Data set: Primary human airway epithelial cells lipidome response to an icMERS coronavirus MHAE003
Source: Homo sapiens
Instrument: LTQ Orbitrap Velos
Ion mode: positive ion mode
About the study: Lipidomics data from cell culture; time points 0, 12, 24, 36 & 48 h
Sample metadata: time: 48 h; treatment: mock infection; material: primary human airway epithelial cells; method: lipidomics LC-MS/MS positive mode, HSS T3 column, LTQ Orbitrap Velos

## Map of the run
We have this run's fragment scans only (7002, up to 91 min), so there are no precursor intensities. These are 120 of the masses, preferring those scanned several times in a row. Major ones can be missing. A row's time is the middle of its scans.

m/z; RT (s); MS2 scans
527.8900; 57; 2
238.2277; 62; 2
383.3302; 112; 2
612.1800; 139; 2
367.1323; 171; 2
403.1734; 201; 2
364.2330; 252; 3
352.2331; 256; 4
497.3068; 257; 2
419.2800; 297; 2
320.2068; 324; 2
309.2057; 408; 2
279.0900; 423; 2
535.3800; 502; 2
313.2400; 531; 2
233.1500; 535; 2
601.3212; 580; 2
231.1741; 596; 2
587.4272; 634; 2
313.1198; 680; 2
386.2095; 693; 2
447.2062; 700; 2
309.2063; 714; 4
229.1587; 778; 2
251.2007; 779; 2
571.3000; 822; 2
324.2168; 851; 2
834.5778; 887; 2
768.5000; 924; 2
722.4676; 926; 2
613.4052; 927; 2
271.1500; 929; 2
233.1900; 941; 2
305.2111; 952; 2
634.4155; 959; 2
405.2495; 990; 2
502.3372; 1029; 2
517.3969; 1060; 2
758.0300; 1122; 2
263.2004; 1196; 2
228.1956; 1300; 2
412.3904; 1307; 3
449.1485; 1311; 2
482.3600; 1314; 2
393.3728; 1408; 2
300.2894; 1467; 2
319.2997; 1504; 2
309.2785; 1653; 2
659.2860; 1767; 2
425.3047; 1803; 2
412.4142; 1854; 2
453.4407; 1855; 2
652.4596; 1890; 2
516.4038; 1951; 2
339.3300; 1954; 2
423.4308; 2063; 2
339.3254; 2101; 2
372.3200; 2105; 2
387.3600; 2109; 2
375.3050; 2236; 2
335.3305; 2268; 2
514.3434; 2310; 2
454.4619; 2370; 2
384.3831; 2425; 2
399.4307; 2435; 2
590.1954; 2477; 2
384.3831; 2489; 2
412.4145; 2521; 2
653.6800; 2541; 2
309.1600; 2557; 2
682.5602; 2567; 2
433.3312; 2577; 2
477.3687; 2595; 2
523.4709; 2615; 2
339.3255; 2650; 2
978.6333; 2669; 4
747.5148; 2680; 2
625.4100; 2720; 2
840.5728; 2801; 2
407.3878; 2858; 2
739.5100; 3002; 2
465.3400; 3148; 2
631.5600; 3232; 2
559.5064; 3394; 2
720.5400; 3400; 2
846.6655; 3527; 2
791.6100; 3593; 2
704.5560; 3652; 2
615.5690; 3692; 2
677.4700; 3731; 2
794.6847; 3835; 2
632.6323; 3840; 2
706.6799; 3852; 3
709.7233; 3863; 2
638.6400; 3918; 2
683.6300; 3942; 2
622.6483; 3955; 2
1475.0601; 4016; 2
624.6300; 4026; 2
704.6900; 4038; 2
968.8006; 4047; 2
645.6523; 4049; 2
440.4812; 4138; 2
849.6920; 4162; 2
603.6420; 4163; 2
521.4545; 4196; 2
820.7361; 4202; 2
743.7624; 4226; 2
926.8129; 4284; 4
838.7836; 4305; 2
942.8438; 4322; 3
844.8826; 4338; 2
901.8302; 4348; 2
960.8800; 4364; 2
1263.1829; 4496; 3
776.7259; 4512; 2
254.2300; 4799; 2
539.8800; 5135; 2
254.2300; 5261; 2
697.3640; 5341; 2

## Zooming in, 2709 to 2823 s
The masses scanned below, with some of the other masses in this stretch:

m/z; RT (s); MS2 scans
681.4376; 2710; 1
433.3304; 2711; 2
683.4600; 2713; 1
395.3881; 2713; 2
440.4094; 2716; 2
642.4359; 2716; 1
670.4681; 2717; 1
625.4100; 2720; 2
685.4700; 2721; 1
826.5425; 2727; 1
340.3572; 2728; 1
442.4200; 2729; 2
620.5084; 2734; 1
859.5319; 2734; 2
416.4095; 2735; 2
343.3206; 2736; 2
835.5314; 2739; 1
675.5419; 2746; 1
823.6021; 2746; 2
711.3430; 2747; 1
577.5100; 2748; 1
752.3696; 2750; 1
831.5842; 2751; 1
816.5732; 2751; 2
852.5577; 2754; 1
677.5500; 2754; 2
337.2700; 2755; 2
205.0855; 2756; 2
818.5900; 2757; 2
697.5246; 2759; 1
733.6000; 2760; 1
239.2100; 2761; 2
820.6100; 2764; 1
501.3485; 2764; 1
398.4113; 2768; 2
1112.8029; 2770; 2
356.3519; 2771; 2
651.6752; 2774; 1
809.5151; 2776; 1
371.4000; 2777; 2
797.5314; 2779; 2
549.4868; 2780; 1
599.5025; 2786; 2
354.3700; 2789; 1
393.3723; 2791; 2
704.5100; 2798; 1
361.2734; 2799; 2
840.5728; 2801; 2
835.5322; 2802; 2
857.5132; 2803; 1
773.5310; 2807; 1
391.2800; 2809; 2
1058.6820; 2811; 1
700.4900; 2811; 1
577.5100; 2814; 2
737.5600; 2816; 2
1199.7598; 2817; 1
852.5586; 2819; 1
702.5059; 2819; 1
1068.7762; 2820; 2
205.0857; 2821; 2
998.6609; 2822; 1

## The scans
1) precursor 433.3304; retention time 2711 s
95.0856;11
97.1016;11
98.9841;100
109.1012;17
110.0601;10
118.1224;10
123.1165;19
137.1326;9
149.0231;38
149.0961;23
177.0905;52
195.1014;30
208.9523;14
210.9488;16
Ion formula probably C27H45O4+. A better scan would help confirm this.
Peak formulas, by exact mass: m/z 95.0856 C7H11+ | m/z 97.1016 C7H13+ | m/z 109.1012 C8H13+ | m/z 123.1165 C9H15+ | m/z 137.1326 C10H17+ | m/z 149.0231 C8H5O3+ | m/z 149.0961 C10H13O+ | m/z 177.0905 C11H13O2+ | m/z 195.1014 C11H15O3+

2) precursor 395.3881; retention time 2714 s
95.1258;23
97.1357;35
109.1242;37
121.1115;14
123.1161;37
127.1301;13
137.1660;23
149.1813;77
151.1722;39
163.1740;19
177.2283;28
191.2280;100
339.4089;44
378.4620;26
Composition C26H51O2+; not identified further. A better scan would help confirm this. Some main peaks are unassigned, so the spectrum may be mixed.

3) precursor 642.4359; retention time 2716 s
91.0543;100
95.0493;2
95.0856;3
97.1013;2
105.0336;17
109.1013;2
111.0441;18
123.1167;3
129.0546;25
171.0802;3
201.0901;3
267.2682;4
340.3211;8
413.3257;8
C38H60NO7+; most likely C38H56O7 as [M+NH4]+. No structure assigned.
Peak formulas, by exact mass: m/z 91.0543 C7H7+ | m/z 105.0336 C7H5O+ | m/z 111.0441 C6H7O2+ | m/z 129.0546 C6H9O3+ | m/z 267.2682 C18H35O+ | m/z 340.3211 C21H42NO2+ | m/z 413.3257 C24H45O5+
Possible structures for C38H56O7 [M+NH4]+ (probability): CCCCCCCCCCCCCCCCCC(=O)OCC(O)C1OC(c2ccccc2)OC2COC(c3ccccc3)OC21: 0.07 | CC(C)CCCCCCCCCCCCCCC(=O)OCC(O)C1OC(c2ccccc2)OC2COC(c3ccccc3)OC21: 0.04 | not listed: 0.89

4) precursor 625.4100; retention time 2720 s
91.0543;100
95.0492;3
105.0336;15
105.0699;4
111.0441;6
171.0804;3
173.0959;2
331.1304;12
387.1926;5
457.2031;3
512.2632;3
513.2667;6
Comes out with scan 3, and together they fit one molecule, C38H56O7, as [M+NH4]+ there and [M+H]+ here. That would make the ion C38H57O7+.
Peak formulas, by exact mass: m/z 91.0543 C7H7+ | m/z 105.0336 C7H5O+ | m/z 111.0441 C6H7O2+

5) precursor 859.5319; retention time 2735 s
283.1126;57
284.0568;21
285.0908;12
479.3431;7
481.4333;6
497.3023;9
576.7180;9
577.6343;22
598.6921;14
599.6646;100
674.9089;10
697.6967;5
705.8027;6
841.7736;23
Ion formula probably C50H76NaO10+. Some main peaks are unassigned, so the spectrum may be mixed.

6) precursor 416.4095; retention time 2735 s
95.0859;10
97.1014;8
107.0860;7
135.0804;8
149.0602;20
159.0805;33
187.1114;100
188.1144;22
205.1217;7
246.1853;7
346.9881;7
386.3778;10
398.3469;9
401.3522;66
By mass alone: 107.0860 C8H11+, 97.1014 C7H13+, 95.0859 C7H11+. No formula scored well. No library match.

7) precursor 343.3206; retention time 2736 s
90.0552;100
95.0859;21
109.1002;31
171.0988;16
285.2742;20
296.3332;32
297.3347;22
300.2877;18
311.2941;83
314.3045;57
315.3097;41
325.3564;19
Ion formula probably C21H43O3+.

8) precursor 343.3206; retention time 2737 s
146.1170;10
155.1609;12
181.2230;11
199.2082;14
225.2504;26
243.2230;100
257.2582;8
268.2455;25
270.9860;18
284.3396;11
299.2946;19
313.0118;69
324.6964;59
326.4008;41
Ion formula probably C21H43O3+. A better scan would help confirm this. Some main peaks are unassigned, so the spectrum may be mixed.

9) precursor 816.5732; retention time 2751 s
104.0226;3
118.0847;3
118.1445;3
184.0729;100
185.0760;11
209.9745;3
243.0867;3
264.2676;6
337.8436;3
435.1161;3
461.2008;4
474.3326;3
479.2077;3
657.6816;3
Probably PC 36:3;O2, C44H82NO10P, as [M+H]+.
Peak formulas, by exact mass: m/z 184.0729 C5H15NO4P+ | m/z 264.2676 C18H34N+

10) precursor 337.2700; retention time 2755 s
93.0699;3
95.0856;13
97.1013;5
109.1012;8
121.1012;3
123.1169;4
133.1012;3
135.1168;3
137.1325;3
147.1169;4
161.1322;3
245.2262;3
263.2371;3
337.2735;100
Composition C21H37O3+; not identified further.
Peak formulas, by exact mass: m/z 93.0699 C7H9+ | m/z 95.0856 C7H11+ | m/z 97.1013 C7H13+ | m/z 109.1012 C8H13+ | m/z 121.1012 C9H13+ | m/z 123.1169 C9H15+ | m/z 133.1012 C10H13+ | m/z 135.1168 C10H15+ | m/z 137.1325 C10H17+ | m/z 147.1169 C11H15+ | m/z 161.1322 C12H17+ | m/z 245.2262 C18H29+ | m/z 263.2371 C18H31O+ | m/z 337.2735 C21H37O3+ precursor

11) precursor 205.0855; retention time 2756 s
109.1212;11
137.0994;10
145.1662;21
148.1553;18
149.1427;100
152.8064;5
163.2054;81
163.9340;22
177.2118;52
Ion formula probably C12H13O3+. Some main peaks are unassigned, so the spectrum may be mixed.

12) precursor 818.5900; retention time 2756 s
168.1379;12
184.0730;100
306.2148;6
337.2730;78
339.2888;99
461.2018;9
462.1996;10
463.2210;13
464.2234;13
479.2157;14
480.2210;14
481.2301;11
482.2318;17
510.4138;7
Ion formula probably C44H85NO10P+.
Peak formulas, by exact mass: m/z 168.1379 C10H18NO+ | m/z 184.0730 C5H15NO4P+ | m/z 337.2730 C21H37O3+ | m/z 339.2888 C21H39O3+ | m/z 462.1996 C21H35O9P+• | m/z 510.4138 C30H56NO5+

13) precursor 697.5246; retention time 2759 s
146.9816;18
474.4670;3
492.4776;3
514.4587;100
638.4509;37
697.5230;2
[M+Na]+ of SM 32:1;O2, C37H75N2O6P.
Peak formulas, by exact mass: m/z 146.9816 C2H5NaO4P+ | m/z 638.4509 C34H66NNaO6P+ | m/z 697.5230 C37H75N2NaO6P+ precursor

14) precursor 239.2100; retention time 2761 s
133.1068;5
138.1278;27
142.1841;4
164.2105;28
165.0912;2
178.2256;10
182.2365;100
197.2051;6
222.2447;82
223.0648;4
Composition C14H27N2O+; not identified further. A better scan would help confirm this. Some main peaks are unassigned, so the spectrum may be mixed.

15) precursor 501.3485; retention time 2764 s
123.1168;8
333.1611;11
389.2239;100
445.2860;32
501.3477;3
C31H50O3P+; most likely C31H49O3P as [M+H]+. No structure assigned. Class: Benzene and substituted derivatives.
Peak formulas, by exact mass: m/z 123.1168 C9H15+ | m/z 333.1611 C19H26O3P+ | m/z 389.2239 C23H34O3P+ | m/z 445.2860 C27H42O3P+ | m/z 501.3477 C31H50O3P+ precursor

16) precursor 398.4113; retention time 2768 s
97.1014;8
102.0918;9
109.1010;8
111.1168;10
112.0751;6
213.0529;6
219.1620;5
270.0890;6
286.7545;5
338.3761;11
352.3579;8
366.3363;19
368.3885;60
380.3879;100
By mass alone: 111.1168 C8H15+, 109.1010 C8H13+, 102.0918 C5H12NO+, 97.1014 C7H13+. No formula scored well. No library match.

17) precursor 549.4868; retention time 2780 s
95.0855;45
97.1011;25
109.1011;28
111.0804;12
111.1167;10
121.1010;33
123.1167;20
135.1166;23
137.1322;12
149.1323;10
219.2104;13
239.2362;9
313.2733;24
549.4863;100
C35H65O4+; most likely C35H66O5 as [M+H-H2O]+. No structure assigned. Class: Glycerolipids.
Peak formulas, by exact mass: m/z 95.0855 C7H11+ | m/z 97.1011 C7H13+ | m/z 109.1011 C8H13+ | m/z 111.0804 C7H11O+ | m/z 111.1167 C8H15+ | m/z 121.1010 C9H13+ | m/z 123.1167 C9H15+ | m/z 135.1166 C10H15+ | m/z 137.1322 C10H17+ | m/z 149.1323 C11H17+ | m/z 219.2104 C16H27+ | m/z 239.2362 C16H31O+ | m/z 313.2733 C19H37O3+ | m/z 549.4863 C35H65O4+ precursor

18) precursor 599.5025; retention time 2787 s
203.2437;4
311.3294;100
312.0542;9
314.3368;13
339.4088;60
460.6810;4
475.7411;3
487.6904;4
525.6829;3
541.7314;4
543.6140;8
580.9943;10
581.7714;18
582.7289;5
Ion formula probably C39H67O4+.

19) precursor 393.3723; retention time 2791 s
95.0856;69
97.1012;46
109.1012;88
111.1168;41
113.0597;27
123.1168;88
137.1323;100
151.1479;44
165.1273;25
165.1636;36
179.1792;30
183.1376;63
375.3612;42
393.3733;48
Ion formula probably C26H49O2+.
Peak formulas, by exact mass: m/z 95.0856 C7H11+ | m/z 97.1012 C7H13+ | m/z 109.1012 C8H13+ | m/z 111.1168 C8H15+ | m/z 113.0597 C6H9O2+ | m/z 123.1168 C9H15+ | m/z 137.1323 C10H17+ | m/z 151.1479 C11H19+ | m/z 165.1273 C11H17O+ | m/z 165.1636 C12H21+ | m/z 179.1792 C13H23+ | m/z 183.1376 C11H19O2+ | m/z 375.3612 C26H47O+ | m/z 393.3733 C26H49O2+ precursor

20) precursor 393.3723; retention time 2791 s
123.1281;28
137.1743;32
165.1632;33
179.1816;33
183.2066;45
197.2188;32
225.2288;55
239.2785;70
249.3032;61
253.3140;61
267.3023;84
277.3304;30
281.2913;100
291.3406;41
Ion formula probably C26H49O2+. A better scan would help confirm this. Some main peaks are unassigned, so the spectrum may be mixed.

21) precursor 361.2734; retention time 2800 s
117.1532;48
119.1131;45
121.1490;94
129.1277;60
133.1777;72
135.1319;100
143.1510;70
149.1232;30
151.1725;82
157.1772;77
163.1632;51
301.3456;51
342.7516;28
Composition C23H37O3+; not identified further. A better scan would help confirm this. Some main peaks are unassigned, so the spectrum may be mixed.

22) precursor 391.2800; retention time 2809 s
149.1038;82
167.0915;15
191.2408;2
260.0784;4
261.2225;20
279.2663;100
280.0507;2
Tentative formulas, best first: C19H39N2O6+ 0.11. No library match.

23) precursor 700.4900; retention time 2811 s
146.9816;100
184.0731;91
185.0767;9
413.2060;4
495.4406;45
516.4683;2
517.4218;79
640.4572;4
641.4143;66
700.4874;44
[M+Na]+ of C36H72NO8P. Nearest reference: PC 28:0; the fit is partial. Sum composition; the individual chains are not resolved. (phosphatidylcholine).
Peak formulas, by exact mass: m/z 146.9816 C2H5NaO4P+ | m/z 413.2060 C19H35NaO6P+ | m/z 641.4143 C33H63NaO8P+ | m/z 700.4874 C36H72NNaO8P+ precursor

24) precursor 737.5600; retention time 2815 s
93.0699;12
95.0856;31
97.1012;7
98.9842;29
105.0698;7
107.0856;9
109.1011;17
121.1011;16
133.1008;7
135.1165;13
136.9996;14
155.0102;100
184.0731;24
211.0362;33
Tentatively the lipid PE-Cer 40:5;O2 (C42H77N2O6P, [M+H]+).
Peak formulas, by exact mass: m/z 93.0699 C7H9+ | m/z 95.0856 C7H11+ | m/z 97.1012 C7H13+ | m/z 98.9842 H4O4P+ | m/z 105.0698 C8H9+ | m/z 107.0856 C8H11+ | m/z 109.1011 C8H13+ | m/z 121.1011 C9H13+ | m/z 133.1008 C10H13+ | m/z 135.1165 C10H15+ | m/z 136.9996 C3H6O4P+ | m/z 155.0102 C3H8O5P+ | m/z 184.0731 C5H15NO4P+

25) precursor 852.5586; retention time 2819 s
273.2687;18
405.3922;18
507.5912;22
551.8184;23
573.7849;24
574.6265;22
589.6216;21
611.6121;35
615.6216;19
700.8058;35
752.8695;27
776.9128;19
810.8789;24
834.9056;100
Ion formula probably C43H83NO13P+. Another ion of the same compound would help confirm this. Some main peaks are unassigned, so the spectrum may be mixed.

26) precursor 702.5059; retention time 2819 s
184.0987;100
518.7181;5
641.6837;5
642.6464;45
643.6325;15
Ion formula probably C38H73NO8P+. A better scan would help confirm this.

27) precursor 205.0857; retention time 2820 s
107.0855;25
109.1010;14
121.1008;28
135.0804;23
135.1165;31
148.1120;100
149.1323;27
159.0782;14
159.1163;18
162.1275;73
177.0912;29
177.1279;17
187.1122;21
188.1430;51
Ion formula probably C12H13O3+. A better scan would help confirm this.

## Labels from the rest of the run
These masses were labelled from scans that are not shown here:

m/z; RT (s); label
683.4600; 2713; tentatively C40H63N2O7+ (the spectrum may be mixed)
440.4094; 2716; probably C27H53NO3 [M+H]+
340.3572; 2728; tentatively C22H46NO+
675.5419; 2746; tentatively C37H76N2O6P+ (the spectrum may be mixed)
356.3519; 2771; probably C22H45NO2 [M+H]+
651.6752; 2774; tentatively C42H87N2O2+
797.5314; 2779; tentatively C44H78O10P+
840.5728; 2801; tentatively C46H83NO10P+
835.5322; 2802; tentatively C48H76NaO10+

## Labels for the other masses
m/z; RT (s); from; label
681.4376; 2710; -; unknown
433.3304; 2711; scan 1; tentatively C27H45O4+
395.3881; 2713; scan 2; probably C26H51O2+ (the spectrum may be mixed)
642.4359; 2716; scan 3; probably C38H56O7 [M+NH4]+
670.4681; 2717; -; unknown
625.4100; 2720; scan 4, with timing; probably [M+H]+ of the molecule that gives 642.4359 (C38H56O7)
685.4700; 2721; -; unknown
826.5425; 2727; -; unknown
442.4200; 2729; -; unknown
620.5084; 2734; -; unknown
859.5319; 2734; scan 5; tentatively C50H76NaO10+ (the spectrum may be mixed)
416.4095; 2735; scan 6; unknown
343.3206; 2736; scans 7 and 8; tentatively C21H43O3+
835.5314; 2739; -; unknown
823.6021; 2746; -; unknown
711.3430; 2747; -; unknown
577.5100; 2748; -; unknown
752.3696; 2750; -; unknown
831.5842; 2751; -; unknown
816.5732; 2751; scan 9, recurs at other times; likely PC 36:3;O2, C44H82NO10P [M+H]+ (perhaps background, or a peak's tail)
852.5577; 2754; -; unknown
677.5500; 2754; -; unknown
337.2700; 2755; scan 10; C21H37O3+
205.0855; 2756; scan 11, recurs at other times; tentatively C12H13O3+ (the spectrum may be mixed) (perhaps background, or a peak's tail)
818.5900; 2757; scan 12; tentatively C44H85NO10P+
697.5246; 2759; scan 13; SM 32:1;O2, C37H75N2O6P [M+Na]+
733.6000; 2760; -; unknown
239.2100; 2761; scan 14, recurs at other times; probably C14H27N2O+ (the spectrum may be mixed) (perhaps background, or a peak's tail)
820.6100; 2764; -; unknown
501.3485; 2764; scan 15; probably C31H49O3P [M+H]+
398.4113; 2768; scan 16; unknown
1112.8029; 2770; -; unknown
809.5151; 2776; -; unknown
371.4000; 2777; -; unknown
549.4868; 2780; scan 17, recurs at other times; probably C35H66O5 [M+H-H2O]+ (perhaps background, or a peak's tail)
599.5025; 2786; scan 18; tentatively C39H67O4+
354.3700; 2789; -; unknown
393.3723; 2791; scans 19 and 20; tentatively C26H49O2+
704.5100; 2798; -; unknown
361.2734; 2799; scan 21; probably C23H37O3+ (the spectrum may be mixed)
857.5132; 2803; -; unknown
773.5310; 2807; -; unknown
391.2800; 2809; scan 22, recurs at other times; unknown (perhaps background, or a peak's tail)
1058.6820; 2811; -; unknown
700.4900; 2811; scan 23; tentatively PC 28:0 or an isomer, C36H72NO8P [M+Na]+
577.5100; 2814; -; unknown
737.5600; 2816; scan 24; tentatively PE-Cer 40:5;O2, C42H77N2O6P [M+H]+
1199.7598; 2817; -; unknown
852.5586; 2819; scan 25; tentatively C43H83NO13P+ (the spectrum may be mixed)
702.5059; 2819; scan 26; tentatively C38H73NO8P+
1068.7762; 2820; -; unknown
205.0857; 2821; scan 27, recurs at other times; tentatively C12H13O3+ (perhaps background, or a peak's tail)
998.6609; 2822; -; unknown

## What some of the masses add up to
- At 2716 s, 2 masses probably come from one molecule, C38H56O7: 642.4359 [M+NH4]+ and 625.4100 [M+H]+.